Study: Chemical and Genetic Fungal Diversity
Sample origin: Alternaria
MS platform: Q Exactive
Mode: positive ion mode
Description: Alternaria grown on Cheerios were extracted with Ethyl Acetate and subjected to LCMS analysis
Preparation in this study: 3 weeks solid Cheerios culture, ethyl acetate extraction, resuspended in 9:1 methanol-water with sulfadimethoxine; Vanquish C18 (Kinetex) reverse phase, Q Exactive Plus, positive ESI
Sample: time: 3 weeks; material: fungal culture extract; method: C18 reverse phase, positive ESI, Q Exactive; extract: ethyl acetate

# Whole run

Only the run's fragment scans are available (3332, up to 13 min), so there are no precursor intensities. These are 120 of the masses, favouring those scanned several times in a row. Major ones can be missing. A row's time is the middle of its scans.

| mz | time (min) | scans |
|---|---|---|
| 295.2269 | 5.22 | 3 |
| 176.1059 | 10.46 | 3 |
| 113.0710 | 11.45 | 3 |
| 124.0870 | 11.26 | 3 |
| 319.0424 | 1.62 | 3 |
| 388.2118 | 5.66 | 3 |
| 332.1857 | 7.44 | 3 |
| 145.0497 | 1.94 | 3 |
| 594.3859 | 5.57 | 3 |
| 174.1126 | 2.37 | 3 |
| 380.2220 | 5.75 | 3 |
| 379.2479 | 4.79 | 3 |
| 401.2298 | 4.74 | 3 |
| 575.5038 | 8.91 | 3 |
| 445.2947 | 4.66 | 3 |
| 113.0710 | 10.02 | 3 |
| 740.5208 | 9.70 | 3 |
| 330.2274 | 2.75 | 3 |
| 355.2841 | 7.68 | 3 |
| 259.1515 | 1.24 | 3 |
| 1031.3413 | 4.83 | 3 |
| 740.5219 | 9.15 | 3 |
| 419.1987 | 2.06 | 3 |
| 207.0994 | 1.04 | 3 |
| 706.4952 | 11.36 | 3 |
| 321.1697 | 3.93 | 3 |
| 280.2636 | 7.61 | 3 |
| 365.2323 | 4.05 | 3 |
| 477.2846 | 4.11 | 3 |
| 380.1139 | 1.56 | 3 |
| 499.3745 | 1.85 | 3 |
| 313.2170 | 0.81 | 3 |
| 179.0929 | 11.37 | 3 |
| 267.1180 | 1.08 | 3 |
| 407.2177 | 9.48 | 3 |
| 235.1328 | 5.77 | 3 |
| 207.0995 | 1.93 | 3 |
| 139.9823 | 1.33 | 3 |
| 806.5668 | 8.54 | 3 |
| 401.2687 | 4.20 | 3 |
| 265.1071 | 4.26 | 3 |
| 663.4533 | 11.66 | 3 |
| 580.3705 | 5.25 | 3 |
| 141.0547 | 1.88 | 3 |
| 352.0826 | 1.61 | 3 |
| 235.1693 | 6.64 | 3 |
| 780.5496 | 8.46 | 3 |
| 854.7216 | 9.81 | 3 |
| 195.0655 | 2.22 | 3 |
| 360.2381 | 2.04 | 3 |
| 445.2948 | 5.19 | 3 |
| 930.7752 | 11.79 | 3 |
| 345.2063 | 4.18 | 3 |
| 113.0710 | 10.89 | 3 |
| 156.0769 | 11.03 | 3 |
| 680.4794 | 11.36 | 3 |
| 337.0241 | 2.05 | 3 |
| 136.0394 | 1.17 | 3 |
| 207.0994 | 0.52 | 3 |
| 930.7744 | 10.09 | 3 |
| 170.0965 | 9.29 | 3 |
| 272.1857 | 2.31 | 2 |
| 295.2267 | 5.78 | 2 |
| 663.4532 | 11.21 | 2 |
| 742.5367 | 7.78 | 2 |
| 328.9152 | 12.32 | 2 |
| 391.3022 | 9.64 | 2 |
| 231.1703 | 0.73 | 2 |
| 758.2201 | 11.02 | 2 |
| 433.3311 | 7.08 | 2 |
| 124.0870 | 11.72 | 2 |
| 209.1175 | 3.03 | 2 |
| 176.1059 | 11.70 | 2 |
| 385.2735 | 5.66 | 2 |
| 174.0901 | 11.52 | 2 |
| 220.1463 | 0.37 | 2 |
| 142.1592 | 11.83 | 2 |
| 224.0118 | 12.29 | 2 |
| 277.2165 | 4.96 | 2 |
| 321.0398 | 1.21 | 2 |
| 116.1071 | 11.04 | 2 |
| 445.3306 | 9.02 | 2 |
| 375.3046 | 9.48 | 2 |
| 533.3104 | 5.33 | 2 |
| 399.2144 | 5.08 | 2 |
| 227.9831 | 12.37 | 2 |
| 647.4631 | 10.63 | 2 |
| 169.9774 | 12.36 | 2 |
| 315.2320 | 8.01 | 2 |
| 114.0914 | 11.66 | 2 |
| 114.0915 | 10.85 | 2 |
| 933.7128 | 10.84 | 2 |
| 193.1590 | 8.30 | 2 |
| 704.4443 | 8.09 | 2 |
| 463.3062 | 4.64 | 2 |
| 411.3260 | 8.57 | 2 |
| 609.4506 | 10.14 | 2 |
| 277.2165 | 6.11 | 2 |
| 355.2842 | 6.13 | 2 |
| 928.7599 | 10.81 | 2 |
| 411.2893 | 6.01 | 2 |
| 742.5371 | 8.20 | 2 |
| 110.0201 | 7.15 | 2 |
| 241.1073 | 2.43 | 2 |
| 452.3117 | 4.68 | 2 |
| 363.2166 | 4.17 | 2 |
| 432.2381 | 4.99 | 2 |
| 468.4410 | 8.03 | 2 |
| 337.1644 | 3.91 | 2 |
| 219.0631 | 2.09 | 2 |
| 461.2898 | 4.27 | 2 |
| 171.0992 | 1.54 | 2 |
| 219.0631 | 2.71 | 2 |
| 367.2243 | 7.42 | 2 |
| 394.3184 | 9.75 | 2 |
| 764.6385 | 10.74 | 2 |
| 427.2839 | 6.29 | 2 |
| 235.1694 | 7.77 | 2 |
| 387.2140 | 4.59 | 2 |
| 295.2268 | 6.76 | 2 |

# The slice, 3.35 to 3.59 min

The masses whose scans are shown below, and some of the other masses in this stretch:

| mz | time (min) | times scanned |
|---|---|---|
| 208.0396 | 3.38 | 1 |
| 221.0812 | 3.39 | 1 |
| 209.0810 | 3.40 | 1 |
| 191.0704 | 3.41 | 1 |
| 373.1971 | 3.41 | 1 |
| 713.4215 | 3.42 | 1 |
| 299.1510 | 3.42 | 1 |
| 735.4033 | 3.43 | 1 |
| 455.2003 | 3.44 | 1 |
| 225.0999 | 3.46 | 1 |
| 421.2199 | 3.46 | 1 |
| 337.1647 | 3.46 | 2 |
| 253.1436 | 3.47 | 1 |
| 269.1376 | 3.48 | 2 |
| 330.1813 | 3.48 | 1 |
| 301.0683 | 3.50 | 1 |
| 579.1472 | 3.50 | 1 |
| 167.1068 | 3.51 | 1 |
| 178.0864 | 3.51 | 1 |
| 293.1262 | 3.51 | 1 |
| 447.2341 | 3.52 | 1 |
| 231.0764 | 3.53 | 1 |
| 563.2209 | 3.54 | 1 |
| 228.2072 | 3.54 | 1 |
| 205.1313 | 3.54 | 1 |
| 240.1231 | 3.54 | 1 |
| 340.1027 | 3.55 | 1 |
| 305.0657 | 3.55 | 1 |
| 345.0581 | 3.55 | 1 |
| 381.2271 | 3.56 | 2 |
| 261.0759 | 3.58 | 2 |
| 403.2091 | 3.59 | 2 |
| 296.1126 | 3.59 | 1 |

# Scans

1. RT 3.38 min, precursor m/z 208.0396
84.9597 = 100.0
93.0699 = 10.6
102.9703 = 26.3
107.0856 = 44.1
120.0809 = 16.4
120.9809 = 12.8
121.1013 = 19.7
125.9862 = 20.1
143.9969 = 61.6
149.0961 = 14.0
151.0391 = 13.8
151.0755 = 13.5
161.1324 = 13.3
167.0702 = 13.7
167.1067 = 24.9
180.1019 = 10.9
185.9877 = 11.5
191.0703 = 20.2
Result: No confident formula. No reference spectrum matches.

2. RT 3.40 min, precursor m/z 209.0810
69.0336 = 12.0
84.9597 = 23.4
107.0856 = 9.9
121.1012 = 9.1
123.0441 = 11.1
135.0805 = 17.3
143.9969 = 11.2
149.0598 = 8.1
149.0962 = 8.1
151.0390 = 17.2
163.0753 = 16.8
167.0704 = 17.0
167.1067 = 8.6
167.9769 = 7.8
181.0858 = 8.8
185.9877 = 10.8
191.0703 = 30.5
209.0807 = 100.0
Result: Precursor loses H2O to 191.0703, C2H2O to 167.0704, CH2O2 to 163.0753, C2H2O3 to 135.0805. Fragments with one fitting formula: 167.0704 C9H11O3+, 149.0962 C10H13O+, 135.0805 C9H11O+, 123.0441 C7H7O2+, 107.0856 C8H11+, 69.0336 C4H5O+. No confident formula. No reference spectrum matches.

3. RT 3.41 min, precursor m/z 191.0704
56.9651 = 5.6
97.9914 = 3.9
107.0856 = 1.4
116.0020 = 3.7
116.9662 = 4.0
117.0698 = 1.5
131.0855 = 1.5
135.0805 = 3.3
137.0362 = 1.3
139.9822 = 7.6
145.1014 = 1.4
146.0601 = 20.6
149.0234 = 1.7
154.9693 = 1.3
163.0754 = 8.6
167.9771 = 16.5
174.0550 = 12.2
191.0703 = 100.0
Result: Best ion formula, uncertain: C11H11O3+. This scan alone may not settle the call.

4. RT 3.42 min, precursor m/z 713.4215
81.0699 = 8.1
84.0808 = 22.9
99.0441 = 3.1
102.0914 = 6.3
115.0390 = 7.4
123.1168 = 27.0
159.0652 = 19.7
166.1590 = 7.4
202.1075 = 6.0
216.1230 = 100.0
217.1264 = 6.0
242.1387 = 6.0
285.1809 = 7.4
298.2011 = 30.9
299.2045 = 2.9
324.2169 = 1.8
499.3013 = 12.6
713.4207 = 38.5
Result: Best ion formula, uncertain: C36H61N2O12+. (p = 0.67).
Assigned peaks:
713.4207: precursor
499.3013: C25H43N2O8+
298.2011: C16H28NO4+
285.1809: C14H25N2O4+
242.1387: C12H20NO4+
216.1230: C10H18NO4+
202.1075: C9H16NO4+
166.1590: C11H20N+
159.0652: C7H11O4+
123.1168: C9H15+
115.0390: C5H7O3+
102.0914: C5H12NO+
84.0808: C5H10N+
81.0699: C6H9+

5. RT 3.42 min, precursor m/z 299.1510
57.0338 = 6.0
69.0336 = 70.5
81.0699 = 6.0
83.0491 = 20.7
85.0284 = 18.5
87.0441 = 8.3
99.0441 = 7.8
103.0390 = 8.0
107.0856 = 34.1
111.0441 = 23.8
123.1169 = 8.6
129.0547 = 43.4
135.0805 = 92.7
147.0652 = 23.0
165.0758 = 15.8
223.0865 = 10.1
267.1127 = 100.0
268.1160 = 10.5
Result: Fragments with one fitting formula: 165.0758 C6H13O5+, 135.0805 C9H11O+, 123.1169 C9H15+, 111.0441 C6H7O2+, 107.0856 C8H11+, 99.0441 C5H7O2+, 87.0441 C4H7O2+, 85.0284 C4H5O2+, 83.0491 C5H7O+, 81.0699 C6H9+, 69.0336 C4H5O+, 57.0338 C3H5O+. No confident formula. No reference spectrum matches.

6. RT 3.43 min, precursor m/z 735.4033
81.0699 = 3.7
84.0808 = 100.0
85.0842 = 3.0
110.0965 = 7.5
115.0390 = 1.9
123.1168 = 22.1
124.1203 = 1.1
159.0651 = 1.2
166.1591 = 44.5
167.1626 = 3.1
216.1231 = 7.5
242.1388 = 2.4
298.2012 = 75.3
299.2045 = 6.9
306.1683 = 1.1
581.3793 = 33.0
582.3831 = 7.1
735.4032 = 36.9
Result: Fragments with one fitting formula: 166.1591 C11H20N+, 123.1168 C9H15+, 110.0965 C7H12N+, 84.0808 C5H10N+. Commonly read as 84.0808 (lysine or pipecolate immonium), though other structures fit. No confident formula. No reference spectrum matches.

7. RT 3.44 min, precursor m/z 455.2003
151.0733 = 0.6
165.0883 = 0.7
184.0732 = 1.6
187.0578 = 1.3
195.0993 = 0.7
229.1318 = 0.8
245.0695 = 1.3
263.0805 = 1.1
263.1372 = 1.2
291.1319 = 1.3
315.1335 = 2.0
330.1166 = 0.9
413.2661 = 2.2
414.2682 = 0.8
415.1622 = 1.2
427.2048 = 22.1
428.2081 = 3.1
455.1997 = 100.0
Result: Best ion formula, uncertain: C19H32N2NaO9+. (p = 0.51).
Assigned peaks:
455.1997: precursor
427.2048: C18H32N2NaO8+ (loss of CO)
315.1335: C17H19N2O4+
291.1319: C13H20N2NaO4+ (loss of C6H12O5)
263.1372: C12H20N2NaO3+ (loss of C7H12O6)
187.0578: C6H12NaO5+

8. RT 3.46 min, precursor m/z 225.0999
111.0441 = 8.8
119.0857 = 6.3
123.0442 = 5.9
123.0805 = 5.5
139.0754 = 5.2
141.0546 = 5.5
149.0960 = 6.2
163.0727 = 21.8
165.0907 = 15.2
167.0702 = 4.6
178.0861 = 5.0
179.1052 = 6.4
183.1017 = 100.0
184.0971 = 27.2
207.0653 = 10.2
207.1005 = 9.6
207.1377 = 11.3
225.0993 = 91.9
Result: Fragments with one fitting formula: 149.0960 C10H13O+, 123.0805 C8H11O+, 119.0857 C9H11+. No confident formula. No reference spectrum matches.

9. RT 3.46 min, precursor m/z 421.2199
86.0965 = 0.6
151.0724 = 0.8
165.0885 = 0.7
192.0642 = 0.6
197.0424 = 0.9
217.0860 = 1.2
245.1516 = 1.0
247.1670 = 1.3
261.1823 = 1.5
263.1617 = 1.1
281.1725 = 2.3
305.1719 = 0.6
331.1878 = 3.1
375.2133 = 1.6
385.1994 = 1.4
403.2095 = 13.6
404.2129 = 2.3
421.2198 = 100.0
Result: Likely formula C21H34O7 ([M+Na]+, ion C21H34NaO7+). (p = 0.96).
Assigned peaks:
421.2198: precursor
403.2095: C21H32NaO6+ (loss of H2O)
375.2133: C20H32NaO5+ (loss of CH2O2)
331.1878: C18H28NaO4+ (loss of C3H6O3)
305.1719: C16H26NaO4+ (loss of C5H8O3)
281.1725: C14H26NaO4+ (loss of C7H8O3)
263.1617: C14H24NaO3+ (loss of C7H10O4)
261.1823: C15H26NaO2+ (loss of C6H8O5)
247.1670: C14H24NaO2+ (loss of C7H10O5)
245.1516: C14H22NaO2+ (loss of C7H12O5)
217.0860: C13H13O3+
197.0424: C7H10NaO5+
165.0885: C8H14NaO2+
151.0724: C7H12NaO2+

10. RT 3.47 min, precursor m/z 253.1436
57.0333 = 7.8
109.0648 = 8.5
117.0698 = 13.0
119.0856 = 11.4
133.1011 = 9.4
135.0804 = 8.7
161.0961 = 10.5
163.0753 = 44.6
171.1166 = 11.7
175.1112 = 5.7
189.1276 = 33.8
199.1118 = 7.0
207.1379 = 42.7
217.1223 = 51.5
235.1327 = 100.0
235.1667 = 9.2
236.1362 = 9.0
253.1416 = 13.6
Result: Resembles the [M+H]+ spectrum of 9a-hydroxy-3,4a,5-trimethyl-5,6,7,8,8a,9-hexahydro-4H-benzo[f][1]benzofuran-2-one (CC1=C2CC3(C)C(C)CCCC3CC2(O)OC1=O, m/z 251.1642); the precursor differs by +O -CH2. So [M+H]+ of C14H20O4. The link is tentative.
Assigned peaks:
253.1416: precursor
235.1327: C14H19O3+ (loss of H2O)
217.1223: C14H17O2+ (loss of 2 H2O)
207.1379: C13H19O2+ (loss of CH2O2)
199.1118: C14H15O+ (loss of 3 H2O)
189.1276: C13H17O+ (loss of CH2O2 + H2O)
163.0753: C10H11O2+ (loss of C4H10O2)
161.0961: C11H13O+ (loss of C3H8O3)
135.0804: C9H11O+ (loss of C5H10O3)
133.1011: C10H13+ (loss of C4H8O4)
119.0856: C9H11+ (loss of C5H10O4)
117.0698: C9H9+ (loss of C5H12O4)
109.0648: C7H9O+ (loss of C7H12O3)

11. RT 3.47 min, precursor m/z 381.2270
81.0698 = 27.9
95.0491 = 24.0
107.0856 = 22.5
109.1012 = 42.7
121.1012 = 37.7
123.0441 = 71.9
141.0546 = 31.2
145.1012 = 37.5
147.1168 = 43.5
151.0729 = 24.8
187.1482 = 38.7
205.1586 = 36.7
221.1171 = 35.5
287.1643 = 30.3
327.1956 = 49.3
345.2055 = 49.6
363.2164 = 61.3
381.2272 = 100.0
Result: Ion formula C21H33O6+; adduct and structure open. (p = 0.99). Likely class: Prenol lipids.
Assigned peaks:
381.2272: precursor
363.2164: C21H31O5+ (loss of H2O)
345.2055: C21H29O4+ (loss of 2 H2O)
327.1956: C21H27O3+ (loss of 3 H2O)
287.1643: C18H23O3+
221.1171: C13H17O3+ (loss of C8H16O3)
205.1586: C14H21O+ (loss of C7H12O5)
187.1482: C14H19+ (loss of C7H14O6)
147.1168: C11H15+
145.1012: C11H13+
141.0546: C7H9O3+
123.0441: C7H7O2+
109.1012: C8H13+
107.0856: C8H11+
95.0491: C6H7O+
81.0698: C6H9+

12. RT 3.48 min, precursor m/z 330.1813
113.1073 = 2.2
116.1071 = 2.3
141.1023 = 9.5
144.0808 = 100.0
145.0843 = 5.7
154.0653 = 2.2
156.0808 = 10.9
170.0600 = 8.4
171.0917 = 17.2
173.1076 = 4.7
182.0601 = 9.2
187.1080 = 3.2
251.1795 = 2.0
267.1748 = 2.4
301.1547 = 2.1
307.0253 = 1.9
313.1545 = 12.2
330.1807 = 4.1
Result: Likely formula C18H23N3O3 ([M+H]+, ion C18H24N3O3+). (p = 0.99). Likely class: Carboxylic acids and derivatives.
Structure candidates for C18H23N3O3 [M+H]+, most likely first:
CC(C)CC(NC(=O)C1Cc2c([nH]c3ccccc23)CN1)C(=O)O (in silico) (0.10)
CCC(C)C(NC(=O)C1Cc2c([nH]c3ccccc23)CN1)C(=O)O (in silico) (0.03)
something else (0.87)
Assigned peaks:
330.1807: precursor
313.1545: C18H21N2O3+ (loss of NH3)
182.0601: C12H8NO+ (loss of C6H16N2O2)
173.1076: C11H13N2+ (loss of C7H11NO3)
171.0917: C11H11N2+ (loss of C7H13NO3)
170.0600: C11H8NO+ (loss of C7H16N2O2)
156.0808: C11H10N+ (loss of C7H14N2O3)
144.0808: C10H10N+ (loss of C8H14N2O3)
141.1023: C7H13N2O+ (loss of C11H11NO2)

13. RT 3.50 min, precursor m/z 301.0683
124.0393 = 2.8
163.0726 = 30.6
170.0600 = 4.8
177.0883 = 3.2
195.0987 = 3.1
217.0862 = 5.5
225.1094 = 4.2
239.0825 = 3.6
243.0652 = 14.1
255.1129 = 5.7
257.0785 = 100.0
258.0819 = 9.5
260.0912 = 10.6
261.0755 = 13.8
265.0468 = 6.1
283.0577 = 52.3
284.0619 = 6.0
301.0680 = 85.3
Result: Likely formula C14H14O6 ([M+Na]+, ion C14H14NaO6+). (p = 0.94).
Structure candidates for C14H14O6 [M+Na]+, most likely first:
Alternarienonic acid, COc1cc(O)c(C(=O)O)c(C2=C(C)CC(O)C2=O)c1 (0.11)
COc1cc(O)c2c(c1)C(C(=O)O)=C(C)CC(O)C2=O (0.03)
something else (0.86)
Assigned peaks:
301.0680: precursor
283.0577: C14H12NaO5+ (loss of H2O)
261.0755: C14H13O5+ (loss of HNaO)
257.0785: C13H14NaO4+ (loss of CO2)
243.0652: C14H11O4+
217.0862: C13H13O3+ (loss of CHNaO3)

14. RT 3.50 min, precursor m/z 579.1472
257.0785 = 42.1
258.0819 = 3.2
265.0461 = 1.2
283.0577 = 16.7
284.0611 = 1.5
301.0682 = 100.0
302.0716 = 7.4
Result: Comes out with scan 13, and together they fit one molecule, C14H14O6, as [M+Na]+ there and [2M+Na]+ here. That would make the ion C28H28NaO12+.
Assigned peaks:
301.0682: C14H14NaO6+
283.0577: C14H12NaO5+
257.0785: C13H14NaO4+

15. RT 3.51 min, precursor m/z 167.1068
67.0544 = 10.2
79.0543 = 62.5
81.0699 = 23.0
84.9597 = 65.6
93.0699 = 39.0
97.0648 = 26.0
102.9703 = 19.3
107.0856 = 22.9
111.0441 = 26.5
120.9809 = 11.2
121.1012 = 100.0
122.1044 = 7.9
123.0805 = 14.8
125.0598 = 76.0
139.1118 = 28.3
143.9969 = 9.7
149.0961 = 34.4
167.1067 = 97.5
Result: Likely formula C10H14O2 ([M+H]+, ion C10H15O2+). (p = 0.75).
Structure candidates for C10H14O2 [M+H]+, most likely first:
Perillic acid, C=C(C)C1CC=C(C(=O)O)CC1 (0.20)
myrtenic acid, CC1(C)C2CC=C(C(=O)O)C1C2 (0.06)
something else (0.74)
Assigned peaks:
167.1067: precursor
149.0961: C10H13O+ (loss of H2O)
139.1118: C9H15O+ (loss of CO)
125.0598: C7H9O2+ (loss of C3H6)
123.0805: C8H11O+ (loss of C2H4O)
111.0441: C6H7O2+ (loss of C4H8)
107.0856: C8H11+ (loss of C2H4O2)
97.0648: C6H9O+ (loss of C4H6O)
93.0699: C7H9+ (loss of C3H6O2)
81.0699: C6H9+ (loss of C4H6O2)
79.0543: C6H7+ (loss of C4H8O2)
67.0544: C5H7+ (loss of C5H8O2)

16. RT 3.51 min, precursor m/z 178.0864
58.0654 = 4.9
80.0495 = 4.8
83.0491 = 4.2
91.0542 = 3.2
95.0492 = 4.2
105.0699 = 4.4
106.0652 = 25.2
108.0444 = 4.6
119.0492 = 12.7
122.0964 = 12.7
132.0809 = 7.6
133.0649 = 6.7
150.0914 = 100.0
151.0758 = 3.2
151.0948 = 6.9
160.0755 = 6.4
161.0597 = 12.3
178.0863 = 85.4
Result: Ion formula C10H12NO2+; adduct and structure open. (p = 1.00).
Assigned peaks:
178.0863: precursor
161.0597: C10H9O2+ (loss of NH3)
160.0755: C10H10NO+ (loss of H2O)
150.0914: C9H12NO+ (loss of CO)
133.0649: C9H9O+ (loss of CH3NO)
132.0809: C9H10N+ (loss of CH2O2)
122.0964: C8H12N+ (loss of C2O2)
119.0492: C8H7O+ (loss of C2H5NO)
108.0444: C6H6NO+ (loss of C4H6O)
106.0652: C7H8N+ (loss of C3H4O2)
105.0699: C8H9+ (loss of C2H3NO2)
95.0492: C6H7O+ (loss of C4H5NO)
83.0491: C5H7O+ (loss of C5H5NO)
80.0495: C5H6N+ (loss of C5H6O2)
58.0654: C3H8N+ (loss of C7H4O2)

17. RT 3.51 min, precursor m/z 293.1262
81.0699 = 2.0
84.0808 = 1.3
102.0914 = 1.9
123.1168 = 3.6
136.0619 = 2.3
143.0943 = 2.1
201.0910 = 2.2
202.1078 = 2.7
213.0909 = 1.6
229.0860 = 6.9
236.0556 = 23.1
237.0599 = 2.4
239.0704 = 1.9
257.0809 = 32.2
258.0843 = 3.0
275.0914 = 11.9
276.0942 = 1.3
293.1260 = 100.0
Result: [M+Na]+ of C16H18N2O2; best candidate, uncertain: Quinolactacin A, CCC(C)C1N=C(O)c2c1n(C)c1ccccc1c2=O. (p = 0.64). Likely class: Quinolines and derivatives.
Structure candidates for C16H18N2O2 [M+Na]+, most likely first:
Quinolactacin A, CCC(C)C1N=C(O)c2c1n(C)c1ccccc1c2=O (0.64)
Quinolactacin E, CC(C)CC1NC(=O)c2c1n(C)c1ccccc1c2=O (0.05)
something else (0.31)
Assigned peaks:
293.1260: precursor
236.0556: C12H9N2NaO2+•
213.0909: C14H13O2+ (loss of C2H5N2Na)
201.0910: C13H13O2+ (loss of C3H5N2Na)
123.1168: C9H15+ (loss of C7H3N2NaO2)
102.0914: C5H12NO+ (loss of C11H6NNaO)
84.0808: C5H10N+
81.0699: C6H9+

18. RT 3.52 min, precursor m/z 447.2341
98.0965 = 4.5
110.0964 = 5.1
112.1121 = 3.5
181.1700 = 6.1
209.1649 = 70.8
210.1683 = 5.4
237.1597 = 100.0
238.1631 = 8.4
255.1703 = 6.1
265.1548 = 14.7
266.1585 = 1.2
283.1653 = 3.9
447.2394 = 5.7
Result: Best ion formula, uncertain: C20H35N2O9+. Another ion of the same compound would help confirm this. (p = 0.53).
Assigned peaks:
265.1548: C14H21N2O3+ (loss of C6H14O6)
255.1703: C13H23N2O3+ (loss of C7H12O6)
237.1597: C13H21N2O2+
209.1649: C12H21N2O+
181.1700: C11H21N2+
110.0964: C7H12N+
98.0965: C6H12N+

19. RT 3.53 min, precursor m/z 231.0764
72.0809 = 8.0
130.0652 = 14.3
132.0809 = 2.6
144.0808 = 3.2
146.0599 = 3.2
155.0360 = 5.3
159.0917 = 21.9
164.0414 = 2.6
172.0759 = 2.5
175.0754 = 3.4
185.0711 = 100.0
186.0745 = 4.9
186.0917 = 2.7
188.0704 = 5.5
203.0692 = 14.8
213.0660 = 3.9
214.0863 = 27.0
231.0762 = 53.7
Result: Ion formula C12H11N2O3+; adduct and structure open. (p = 0.96).
Assigned peaks:
231.0762: precursor
188.0704: C11H10NO2+ (loss of HNCO)
185.0711: C11H9N2O+ (loss of CH2O2)
159.0917: C10H11N2+ (loss of C2O3)
130.0652: C9H8N+ (loss of C3H3NO3)

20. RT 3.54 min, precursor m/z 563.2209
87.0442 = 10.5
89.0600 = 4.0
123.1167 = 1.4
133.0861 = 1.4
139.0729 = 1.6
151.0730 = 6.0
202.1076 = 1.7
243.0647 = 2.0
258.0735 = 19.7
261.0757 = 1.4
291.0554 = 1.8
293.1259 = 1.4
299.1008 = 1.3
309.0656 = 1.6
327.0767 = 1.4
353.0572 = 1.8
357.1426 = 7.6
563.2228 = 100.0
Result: Fragments with one fitting formula: 133.0861 C6H13O3+, 123.1167 C9H15+, 89.0600 C4H9O2+, 87.0442 C4H7O2+. Commonly read as 89.0600 (polyethylene glycol unit), though other structures fit. No confident formula. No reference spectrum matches.

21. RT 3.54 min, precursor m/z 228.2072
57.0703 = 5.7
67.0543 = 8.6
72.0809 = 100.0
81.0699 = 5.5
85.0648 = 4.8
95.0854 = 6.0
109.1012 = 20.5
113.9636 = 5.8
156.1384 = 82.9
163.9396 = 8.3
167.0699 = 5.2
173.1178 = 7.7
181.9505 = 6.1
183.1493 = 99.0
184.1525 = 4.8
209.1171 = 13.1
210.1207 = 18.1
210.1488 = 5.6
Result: Ion formula C12H26N3O+; adduct and structure open. This scan alone may not settle the call. (p = 0.94).
Assigned peaks:
183.1493: C10H19N2O+ (loss of C2H7N)
156.1384: C9H18NO+ (loss of C3H8N2)
109.1012: C8H13+ (loss of C4H13N3O)
95.0854: C7H11+ (loss of C5H15N3O)
85.0648: C5H9O+ (loss of C7H17N3)
81.0699: C6H9+ (loss of C6H17N3O)
72.0809: C4H10N+ (loss of C8H16N2O)
67.0543: C5H7+ (loss of C7H19N3O)
57.0703: C4H9+ (loss of C8H17N3O)

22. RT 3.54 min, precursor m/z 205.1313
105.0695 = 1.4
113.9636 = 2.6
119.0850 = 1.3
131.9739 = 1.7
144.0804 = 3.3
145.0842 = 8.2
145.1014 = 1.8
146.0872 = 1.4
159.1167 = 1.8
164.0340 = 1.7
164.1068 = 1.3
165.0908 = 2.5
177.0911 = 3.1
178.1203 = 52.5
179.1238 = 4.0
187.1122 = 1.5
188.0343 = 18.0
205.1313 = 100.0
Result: Ion formula C10H18N2NaO+; adduct and structure open. This scan alone may not settle the call. (p = 0.93).
Assigned peaks:
205.1313: precursor
178.1203: C9H17NNaO+ (loss of HCN)

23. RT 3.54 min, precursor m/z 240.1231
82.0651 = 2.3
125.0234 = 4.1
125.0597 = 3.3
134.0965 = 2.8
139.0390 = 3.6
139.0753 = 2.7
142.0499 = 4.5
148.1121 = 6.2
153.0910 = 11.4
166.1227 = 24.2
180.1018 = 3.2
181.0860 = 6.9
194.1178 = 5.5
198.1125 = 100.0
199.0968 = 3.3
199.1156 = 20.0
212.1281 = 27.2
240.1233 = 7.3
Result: Ion formula C12H18NO4+; adduct and structure open. (p = 0.99).
Assigned peaks:
240.1233: precursor
212.1281: C11H18NO3+ (loss of CO)
198.1125: C10H16NO3+ (loss of C2H2O)
194.1178: C11H16NO2+ (loss of CH2O2)
181.0860: C10H13O3+ (loss of C2H5NO)
166.1227: C10H16NO+ (loss of C2H2O3)
153.0910: C9H13O2+ (loss of C3H5NO2)
148.1121: C10H14N+ (loss of C2H4O4)
142.0499: C6H8NO3+ (loss of C6H10O)
125.0234: C6H5O3+ (loss of C6H13NO)

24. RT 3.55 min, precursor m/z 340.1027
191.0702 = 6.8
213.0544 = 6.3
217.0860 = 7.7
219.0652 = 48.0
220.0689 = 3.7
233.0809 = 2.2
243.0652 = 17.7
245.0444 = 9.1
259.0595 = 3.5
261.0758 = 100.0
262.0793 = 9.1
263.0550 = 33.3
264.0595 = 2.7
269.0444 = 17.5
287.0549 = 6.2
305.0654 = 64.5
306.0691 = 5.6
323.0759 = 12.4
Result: Ion formula C15H18NO8+; adduct and structure open. (p = 1.00).
Assigned peaks:
323.0759: C15H15O8+ (loss of NH3)
305.0654: C15H13O7+ (loss of H2O + NH3)
287.0549: C15H11O6+ (loss of 2 H2O + NH3)
269.0444: C15H9O5+
263.0550: C13H11O6+ (loss of C2H7NO2)
261.0758: C14H13O5+ (loss of CH5NO3)
245.0444: C13H9O5+
243.0652: C14H11O4+
219.0652: C12H11O4+ (loss of C3H7NO4)
217.0860: C13H13O3+ (loss of C2H5NO5)
213.0544: C13H9O3+
191.0702: C11H11O3+ (loss of C4H7NO5)

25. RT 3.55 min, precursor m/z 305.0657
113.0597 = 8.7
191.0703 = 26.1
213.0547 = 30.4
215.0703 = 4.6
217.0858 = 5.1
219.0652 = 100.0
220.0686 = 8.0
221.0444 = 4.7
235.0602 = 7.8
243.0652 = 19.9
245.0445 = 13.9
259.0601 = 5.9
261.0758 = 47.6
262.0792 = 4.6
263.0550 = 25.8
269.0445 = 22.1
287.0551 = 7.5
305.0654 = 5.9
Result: Ion formula C15H13O7+; adduct and structure open. (p = 1.00).
Assigned peaks:
305.0654: precursor
287.0551: C15H11O6+ (loss of H2O)
269.0445: C15H9O5+ (loss of 2 H2O)
263.0550: C13H11O6+ (loss of C2H2O)
261.0758: C14H13O5+ (loss of CO2)
259.0601: C14H11O5+ (loss of CH2O2)
245.0445: C13H9O5+ (loss of C2H4O2)
243.0652: C14H11O4+ (loss of CH2O3)
235.0602: C12H11O5+ (loss of C3H2O2)
221.0444: C11H9O5+ (loss of C4H4O2)
219.0652: C12H11O4+ (loss of C3H2O3)
217.0858: C13H13O3+ (loss of C2O4)
215.0703: C13H11O3+ (loss of C2H2O4)
213.0547: C13H9O3+ (loss of C2H4O4)
191.0703: C11H11O3+ (loss of C4H2O4)

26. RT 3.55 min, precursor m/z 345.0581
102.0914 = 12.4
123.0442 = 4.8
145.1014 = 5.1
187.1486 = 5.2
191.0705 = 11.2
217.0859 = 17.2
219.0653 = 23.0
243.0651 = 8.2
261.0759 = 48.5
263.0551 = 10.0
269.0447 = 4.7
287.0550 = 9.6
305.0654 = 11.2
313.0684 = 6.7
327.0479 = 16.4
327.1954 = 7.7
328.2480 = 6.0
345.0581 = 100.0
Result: Likely formula C15H14O8 ([M+Na]+, ion C15H14NaO8+). (p = 0.79).
Assigned peaks:
345.0581: precursor
327.0479: C15H12NaO7+ (loss of H2O)
305.0654: C15H13O7+ (loss of HNaO)
287.0550: C15H11O6+
269.0447: C15H9O5+
263.0551: C13H11O6+ (loss of C2H3NaO2)
261.0759: C14H13O5+ (loss of CHNaO3)
243.0651: C14H11O4+ (loss of CH3NaO4)
219.0653: C12H11O4+ (loss of C3H3NaO4)
217.0859: C13H13O3+ (loss of C2HNaO5)
191.0705: C11H11O3+ (loss of C4H3NaO5)
145.1014: C11H13+ (loss of C4HNaO8)
123.0442: C7H7O2+

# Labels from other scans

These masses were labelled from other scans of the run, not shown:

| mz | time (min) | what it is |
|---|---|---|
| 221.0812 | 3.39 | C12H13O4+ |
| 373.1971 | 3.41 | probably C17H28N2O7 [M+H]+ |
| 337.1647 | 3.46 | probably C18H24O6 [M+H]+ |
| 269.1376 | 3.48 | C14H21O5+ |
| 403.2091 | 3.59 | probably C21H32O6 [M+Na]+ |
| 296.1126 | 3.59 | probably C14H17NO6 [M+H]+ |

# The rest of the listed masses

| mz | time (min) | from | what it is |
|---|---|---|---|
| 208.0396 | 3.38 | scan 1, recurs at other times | unassigned (perhaps background, or a peak's tail) |
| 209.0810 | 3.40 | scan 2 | unassigned |
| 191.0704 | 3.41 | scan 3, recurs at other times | tentatively C11H11O3+ (perhaps background, or a peak's tail) |
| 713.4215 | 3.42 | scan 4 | tentatively C36H61N2O12+ |
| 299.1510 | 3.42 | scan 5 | unassigned |
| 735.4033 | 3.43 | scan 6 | unassigned |
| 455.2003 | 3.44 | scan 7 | tentatively C19H32N2NaO9+ |
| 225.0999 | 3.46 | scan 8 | unassigned |
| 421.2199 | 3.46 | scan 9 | probably C21H34O7 [M+Na]+ |
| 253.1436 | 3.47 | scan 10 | probably C14H20O4 [M+H]+ |
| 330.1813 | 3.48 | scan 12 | probably C18H23N3O3 [M+H]+ |
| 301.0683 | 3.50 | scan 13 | probably C14H14O6 [M+Na]+ |
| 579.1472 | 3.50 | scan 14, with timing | probably [2M+Na]+ of the molecule that gives 301.0683 (C14H14O6) |
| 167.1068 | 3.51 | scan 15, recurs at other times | probably C10H14O2 [M+H]+ (perhaps background, or a peak's tail) |
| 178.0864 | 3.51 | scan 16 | C10H12NO2+ |
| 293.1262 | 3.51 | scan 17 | tentatively Quinolactacin A, C16H18N2O2 [M+Na]+ |
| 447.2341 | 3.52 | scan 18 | tentatively C20H35N2O9+ |
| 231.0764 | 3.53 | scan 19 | C12H11N2O3+ |
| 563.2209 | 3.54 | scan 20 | unassigned |
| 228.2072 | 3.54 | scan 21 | probably C12H26N3O+ |
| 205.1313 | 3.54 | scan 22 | probably C10H18N2NaO+ |
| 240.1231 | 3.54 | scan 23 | C12H18NO4+ |
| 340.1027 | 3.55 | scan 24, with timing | probably [M+NH4]+ of the molecule that gives 345.0581 (C15H14O8) |
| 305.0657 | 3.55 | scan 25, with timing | probably [M+H-H2O]+ of the molecule that gives 345.0581 (C15H14O8) |
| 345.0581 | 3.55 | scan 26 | probably C15H14O8 [M+Na]+ |
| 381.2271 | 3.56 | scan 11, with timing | probably [M+H]+ of the molecule that gives 403.2091 (C21H32O6) |
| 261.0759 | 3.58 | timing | probably [M+H-H2O]+ of the molecule that gives 301.0683 (C14H14O6) |

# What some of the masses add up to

- At 3.50 min, 3 masses probably come from one molecule, C14H14O6: 301.0683 [M+Na]+, 261.0759 [M+H-H2O]+ and 579.1472 [2M+Na]+.
- At 3.55 min, 3 masses probably come from one molecule, C15H14O8: 345.0581 [M+Na]+, 340.1027 [M+NH4]+ and 305.0657 [M+H-H2O]+.
- At 3.59 min, 2 masses probably come from one molecule, C21H32O6: 403.2091 [M+Na]+ and 381.2271 [M+H]+.